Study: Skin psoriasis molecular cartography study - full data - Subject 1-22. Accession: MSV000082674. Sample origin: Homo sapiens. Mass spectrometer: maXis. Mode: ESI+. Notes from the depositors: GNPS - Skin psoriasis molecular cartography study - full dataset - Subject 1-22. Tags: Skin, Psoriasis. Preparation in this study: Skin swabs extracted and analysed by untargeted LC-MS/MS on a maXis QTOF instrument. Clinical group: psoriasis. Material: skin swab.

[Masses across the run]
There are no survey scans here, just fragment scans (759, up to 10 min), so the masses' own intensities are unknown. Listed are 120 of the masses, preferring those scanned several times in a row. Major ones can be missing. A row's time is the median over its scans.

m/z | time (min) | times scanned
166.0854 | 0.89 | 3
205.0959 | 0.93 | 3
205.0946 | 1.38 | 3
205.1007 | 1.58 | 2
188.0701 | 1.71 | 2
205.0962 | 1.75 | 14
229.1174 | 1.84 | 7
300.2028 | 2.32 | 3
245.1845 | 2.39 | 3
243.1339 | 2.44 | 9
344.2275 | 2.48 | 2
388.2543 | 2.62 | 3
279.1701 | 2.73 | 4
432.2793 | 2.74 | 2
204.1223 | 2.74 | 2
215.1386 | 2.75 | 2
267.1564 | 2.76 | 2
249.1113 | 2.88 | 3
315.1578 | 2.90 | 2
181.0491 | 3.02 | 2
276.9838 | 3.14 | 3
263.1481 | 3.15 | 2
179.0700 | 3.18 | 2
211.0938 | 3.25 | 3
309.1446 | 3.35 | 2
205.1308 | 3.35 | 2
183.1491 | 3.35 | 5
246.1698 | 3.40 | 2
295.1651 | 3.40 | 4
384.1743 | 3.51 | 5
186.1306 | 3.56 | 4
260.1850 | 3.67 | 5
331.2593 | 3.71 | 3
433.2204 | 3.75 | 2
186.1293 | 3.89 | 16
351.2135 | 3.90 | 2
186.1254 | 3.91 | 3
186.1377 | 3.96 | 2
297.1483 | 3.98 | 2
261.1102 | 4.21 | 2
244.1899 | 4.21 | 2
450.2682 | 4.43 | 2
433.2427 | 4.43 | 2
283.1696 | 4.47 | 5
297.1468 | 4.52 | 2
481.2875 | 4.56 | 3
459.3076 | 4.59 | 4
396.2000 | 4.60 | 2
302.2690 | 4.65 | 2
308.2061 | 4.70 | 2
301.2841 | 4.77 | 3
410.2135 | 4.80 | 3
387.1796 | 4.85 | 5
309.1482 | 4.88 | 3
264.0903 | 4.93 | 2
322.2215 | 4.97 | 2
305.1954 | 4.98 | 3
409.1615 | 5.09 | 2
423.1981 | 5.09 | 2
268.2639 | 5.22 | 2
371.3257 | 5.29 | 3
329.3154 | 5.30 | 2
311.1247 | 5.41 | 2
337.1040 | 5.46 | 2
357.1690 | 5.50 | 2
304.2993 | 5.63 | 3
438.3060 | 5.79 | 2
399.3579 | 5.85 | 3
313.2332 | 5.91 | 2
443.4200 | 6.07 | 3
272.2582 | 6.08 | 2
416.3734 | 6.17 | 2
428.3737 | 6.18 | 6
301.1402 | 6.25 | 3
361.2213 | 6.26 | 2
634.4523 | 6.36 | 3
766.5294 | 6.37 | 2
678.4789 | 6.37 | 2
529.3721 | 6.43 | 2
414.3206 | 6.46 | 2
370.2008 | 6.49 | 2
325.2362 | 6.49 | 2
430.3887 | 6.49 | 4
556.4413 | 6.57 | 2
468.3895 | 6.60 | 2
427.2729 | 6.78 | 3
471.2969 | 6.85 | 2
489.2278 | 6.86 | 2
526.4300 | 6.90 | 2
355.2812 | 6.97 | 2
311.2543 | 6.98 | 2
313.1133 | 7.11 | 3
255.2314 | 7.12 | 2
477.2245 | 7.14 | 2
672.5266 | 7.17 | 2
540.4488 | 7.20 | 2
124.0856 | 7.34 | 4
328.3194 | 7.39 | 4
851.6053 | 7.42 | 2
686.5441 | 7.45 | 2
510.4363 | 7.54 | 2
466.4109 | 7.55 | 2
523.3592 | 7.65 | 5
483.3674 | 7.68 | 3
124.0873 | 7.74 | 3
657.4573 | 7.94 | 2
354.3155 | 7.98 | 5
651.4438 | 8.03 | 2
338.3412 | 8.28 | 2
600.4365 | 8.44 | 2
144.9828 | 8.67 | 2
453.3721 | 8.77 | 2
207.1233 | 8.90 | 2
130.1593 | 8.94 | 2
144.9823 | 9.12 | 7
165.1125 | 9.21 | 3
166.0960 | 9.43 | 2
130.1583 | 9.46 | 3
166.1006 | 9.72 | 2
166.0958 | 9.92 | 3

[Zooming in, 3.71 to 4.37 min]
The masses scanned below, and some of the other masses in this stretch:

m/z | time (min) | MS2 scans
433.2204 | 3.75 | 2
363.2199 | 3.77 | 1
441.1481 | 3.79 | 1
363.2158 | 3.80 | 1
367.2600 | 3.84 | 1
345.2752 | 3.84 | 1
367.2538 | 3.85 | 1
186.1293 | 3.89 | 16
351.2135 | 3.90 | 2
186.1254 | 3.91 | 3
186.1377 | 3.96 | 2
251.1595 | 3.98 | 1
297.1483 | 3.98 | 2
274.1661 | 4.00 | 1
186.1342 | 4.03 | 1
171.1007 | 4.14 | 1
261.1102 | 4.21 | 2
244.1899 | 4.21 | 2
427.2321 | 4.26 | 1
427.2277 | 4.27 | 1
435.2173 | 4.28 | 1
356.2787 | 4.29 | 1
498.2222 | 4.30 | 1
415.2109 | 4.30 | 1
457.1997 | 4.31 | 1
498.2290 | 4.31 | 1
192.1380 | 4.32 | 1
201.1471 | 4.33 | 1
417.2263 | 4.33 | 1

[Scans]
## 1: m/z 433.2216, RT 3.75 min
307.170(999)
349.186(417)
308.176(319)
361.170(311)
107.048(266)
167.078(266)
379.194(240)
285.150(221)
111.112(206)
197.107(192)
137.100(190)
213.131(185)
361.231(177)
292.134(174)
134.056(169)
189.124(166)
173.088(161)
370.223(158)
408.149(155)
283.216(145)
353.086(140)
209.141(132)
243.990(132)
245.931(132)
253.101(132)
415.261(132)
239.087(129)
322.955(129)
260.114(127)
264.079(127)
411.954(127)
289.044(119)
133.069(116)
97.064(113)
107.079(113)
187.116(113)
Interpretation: Tentative composition C24H33O7+. A better scan would help confirm this. Some main peaks are unassigned, so the spectrum may be mixed.

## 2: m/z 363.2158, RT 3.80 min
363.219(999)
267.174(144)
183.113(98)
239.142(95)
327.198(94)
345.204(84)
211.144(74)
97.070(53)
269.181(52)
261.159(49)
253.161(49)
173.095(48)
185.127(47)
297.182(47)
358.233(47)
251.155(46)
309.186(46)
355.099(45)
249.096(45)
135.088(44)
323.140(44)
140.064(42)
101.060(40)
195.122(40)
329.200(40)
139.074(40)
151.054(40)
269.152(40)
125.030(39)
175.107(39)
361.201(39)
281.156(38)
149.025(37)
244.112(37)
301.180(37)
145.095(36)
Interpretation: Likely formula C21H30O5 ([M+H]+, ion C21H31O5+).

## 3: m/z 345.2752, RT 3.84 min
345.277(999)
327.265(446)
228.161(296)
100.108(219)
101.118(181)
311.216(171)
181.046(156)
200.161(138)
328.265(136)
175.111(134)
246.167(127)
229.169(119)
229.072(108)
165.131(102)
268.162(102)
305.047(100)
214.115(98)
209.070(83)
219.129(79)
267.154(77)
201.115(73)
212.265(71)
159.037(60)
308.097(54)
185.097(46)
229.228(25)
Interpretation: Tentative composition C18H37N2O4+.

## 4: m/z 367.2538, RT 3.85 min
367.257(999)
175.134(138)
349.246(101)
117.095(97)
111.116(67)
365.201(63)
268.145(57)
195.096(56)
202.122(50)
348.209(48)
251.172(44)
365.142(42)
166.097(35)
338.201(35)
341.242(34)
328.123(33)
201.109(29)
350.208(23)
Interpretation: Tentative composition C18H36N2NaO4+. Another ion of the same compound would help confirm this.

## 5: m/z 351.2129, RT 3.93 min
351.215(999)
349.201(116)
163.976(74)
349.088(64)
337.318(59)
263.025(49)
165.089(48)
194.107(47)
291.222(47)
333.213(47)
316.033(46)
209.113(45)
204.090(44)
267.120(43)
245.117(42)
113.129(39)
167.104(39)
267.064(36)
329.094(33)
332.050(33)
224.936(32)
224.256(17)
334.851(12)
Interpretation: Tentative composition C18H32NaO5+. Another ion of the same compound would help confirm this.

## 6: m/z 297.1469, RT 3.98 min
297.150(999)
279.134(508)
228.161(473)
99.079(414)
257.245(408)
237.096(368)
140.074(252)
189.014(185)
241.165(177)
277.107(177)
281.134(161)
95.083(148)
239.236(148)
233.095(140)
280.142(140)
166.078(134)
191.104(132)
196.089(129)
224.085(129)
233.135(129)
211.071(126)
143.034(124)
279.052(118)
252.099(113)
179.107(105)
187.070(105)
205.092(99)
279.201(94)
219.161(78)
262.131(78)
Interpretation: The ion is C19H21O3+. A better scan would help confirm this. Some main peaks are unassigned, so the spectrum may be mixed.

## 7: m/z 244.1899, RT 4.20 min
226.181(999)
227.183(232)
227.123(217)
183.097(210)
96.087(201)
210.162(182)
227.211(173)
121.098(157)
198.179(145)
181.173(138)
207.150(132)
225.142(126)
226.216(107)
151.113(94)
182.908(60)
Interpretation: Likely formula C13H25NO3 ([M+H]+, ion C13H26NO3+). Some main peaks are unassigned, so the spectrum may be mixed.

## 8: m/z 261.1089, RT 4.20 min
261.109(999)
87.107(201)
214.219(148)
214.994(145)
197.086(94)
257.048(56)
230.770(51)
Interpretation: Tentative composition C13H18NaO4+. A better scan would help confirm this.

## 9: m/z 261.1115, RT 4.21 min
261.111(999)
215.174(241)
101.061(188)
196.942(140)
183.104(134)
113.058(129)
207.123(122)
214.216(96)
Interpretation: Tentative composition C13H18NaO4+. A better scan would help confirm this.

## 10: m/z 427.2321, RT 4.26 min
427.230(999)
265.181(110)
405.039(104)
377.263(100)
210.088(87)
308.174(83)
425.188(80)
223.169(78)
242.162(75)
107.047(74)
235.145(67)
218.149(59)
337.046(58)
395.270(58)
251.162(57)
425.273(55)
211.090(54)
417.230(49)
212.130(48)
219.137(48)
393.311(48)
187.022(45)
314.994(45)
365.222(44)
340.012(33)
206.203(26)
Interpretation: Tentative composition C20H36NaO8+. Another ion of the same compound would help confirm this.

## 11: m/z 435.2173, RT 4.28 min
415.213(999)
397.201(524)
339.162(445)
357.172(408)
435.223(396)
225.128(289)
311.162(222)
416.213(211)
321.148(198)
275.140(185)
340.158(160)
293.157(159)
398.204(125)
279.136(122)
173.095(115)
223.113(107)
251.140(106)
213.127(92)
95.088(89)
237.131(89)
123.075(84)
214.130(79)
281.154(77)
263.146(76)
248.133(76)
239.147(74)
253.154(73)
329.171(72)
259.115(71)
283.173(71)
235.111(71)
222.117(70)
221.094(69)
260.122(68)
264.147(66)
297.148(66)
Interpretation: [M+H]+ of C24H31FO6, probably Triamcinolone acetonide, CC1(C)OC2CC3C4CCC5=CC(=O)C=CC5(C)C4(F)C(O)CC3(C)C2(C(=O)CO)O1. Class: Steroids and steroid derivatives.
Ranked candidates for C24H31FO6 [M+H]+: Triamcinolone acetonide, CC1(C)OC2CC3C4CCC5=CC(=O)C=CC5(C)C4(F)C(O)CC3(C)C2(C(=O)CO)O1, p=70% | other, p=30%
Fragment ions: m/z 173.095 C12H13O+ | m/z 213.127 C15H17O+ | m/z 239.147 C10H23O6+ | m/z 263.146 C16H20FO2+ | m/z 311.162 C20H23O3+ | m/z 339.162 C18H24FO5+ | m/z 357.172 C18H26FO6+ | m/z 415.213 C24H31O6+

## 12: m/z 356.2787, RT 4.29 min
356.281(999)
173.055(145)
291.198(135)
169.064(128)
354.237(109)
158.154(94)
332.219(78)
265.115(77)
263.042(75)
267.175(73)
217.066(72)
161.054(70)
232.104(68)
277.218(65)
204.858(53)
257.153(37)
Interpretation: Tentative composition C20H38NO4+. A better scan would help confirm this.

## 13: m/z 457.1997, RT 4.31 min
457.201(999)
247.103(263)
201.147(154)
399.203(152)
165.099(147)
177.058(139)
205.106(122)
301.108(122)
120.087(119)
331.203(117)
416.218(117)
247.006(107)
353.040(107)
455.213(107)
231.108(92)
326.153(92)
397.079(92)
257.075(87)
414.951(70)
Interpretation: Comes out with scan 11, and together they fit one molecule, C24H31FO6, as [M+H]+ there and [M+Na]+ here. So this ion is probably C24H31FNaO6+.

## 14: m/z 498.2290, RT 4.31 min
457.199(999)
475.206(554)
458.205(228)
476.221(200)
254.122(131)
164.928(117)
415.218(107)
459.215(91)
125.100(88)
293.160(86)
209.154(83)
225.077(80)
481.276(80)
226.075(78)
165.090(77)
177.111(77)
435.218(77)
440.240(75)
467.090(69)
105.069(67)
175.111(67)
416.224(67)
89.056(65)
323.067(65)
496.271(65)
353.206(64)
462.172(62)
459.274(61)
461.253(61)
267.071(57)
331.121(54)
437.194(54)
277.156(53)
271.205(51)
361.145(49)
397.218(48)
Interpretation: Tentative composition C32H28N5O+. Some main peaks are unassigned, so the spectrum may be mixed.

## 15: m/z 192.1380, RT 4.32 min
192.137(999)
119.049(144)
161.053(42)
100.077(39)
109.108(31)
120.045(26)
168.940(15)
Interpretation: Likely formula C12H17NO ([M+H]+, ion C12H18NO+). A better scan would help confirm this.
Ranked candidates for C12H17NO [M+H]+: DEET, CCN(CC)C(=O)c1cccc(C)c1, p=42% | other, p=58%
Fragment ions: m/z 119.049 C8H7O+ | m/z 120.045 C7H6NO+ | m/z 192.137 C12H18NO+ precursor

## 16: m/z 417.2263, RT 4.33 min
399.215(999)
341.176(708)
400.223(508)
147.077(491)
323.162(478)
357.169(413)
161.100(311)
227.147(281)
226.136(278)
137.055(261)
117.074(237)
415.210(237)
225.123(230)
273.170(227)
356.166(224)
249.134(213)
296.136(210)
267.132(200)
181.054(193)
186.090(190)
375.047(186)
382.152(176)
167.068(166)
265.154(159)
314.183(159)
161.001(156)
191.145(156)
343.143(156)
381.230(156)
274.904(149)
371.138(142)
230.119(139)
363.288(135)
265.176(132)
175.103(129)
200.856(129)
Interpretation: [M+H]+ of C24H32O6; a weak lead is Desonide, CC1(C)OC2CC3C4CCC5=CC(=O)C=CC5(C)C4C(O)CC3(C)C2(C(=O)CO)O1 or something close to it. Some main peaks are unassigned, so the spectrum may be mixed.

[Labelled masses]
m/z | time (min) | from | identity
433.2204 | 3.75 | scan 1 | tentatively C24H33O7+ (the spectrum may be mixed)
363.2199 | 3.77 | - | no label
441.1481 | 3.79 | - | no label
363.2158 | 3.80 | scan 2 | probably C21H30O5 [M+H]+
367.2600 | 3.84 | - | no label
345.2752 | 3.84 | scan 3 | tentatively C18H37N2O4+
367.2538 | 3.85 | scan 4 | tentatively C18H36N2NaO4+
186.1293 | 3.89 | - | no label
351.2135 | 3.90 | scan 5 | tentatively C18H32NaO5+
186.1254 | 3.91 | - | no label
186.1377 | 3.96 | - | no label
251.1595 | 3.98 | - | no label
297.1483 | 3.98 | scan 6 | probably C19H21O3+ (the spectrum may be mixed)
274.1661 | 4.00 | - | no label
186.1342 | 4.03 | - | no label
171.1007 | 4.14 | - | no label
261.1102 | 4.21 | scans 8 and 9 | tentatively C13H18NaO4+
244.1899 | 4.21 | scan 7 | probably C13H25NO3 [M+H]+ (the spectrum may be mixed)
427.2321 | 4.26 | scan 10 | tentatively C20H36NaO8+
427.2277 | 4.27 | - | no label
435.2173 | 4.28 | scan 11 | likely Triamcinolone acetonide, C24H31FO6 [M+H]+
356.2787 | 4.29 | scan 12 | tentatively C20H38NO4+
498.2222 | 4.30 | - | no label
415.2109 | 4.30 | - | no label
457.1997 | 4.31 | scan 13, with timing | probably [M+Na]+ of the molecule that gives 435.2173 (likely Triamcinolone acetonide)
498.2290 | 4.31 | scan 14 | tentatively C32H28N5O+ (the spectrum may be mixed)
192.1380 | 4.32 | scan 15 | probably C12H17NO [M+H]+
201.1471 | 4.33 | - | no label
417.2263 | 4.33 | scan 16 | tentatively Desonide or an isomer, C24H32O6 [M+H]+ (the spectrum may be mixed)

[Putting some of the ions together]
- At 4.28 min, 2 masses probably come from one molecule, likely Triamcinolone acetonide (C24H31FO6): 435.2173 [M+H]+ and 457.1997 [M+Na]+.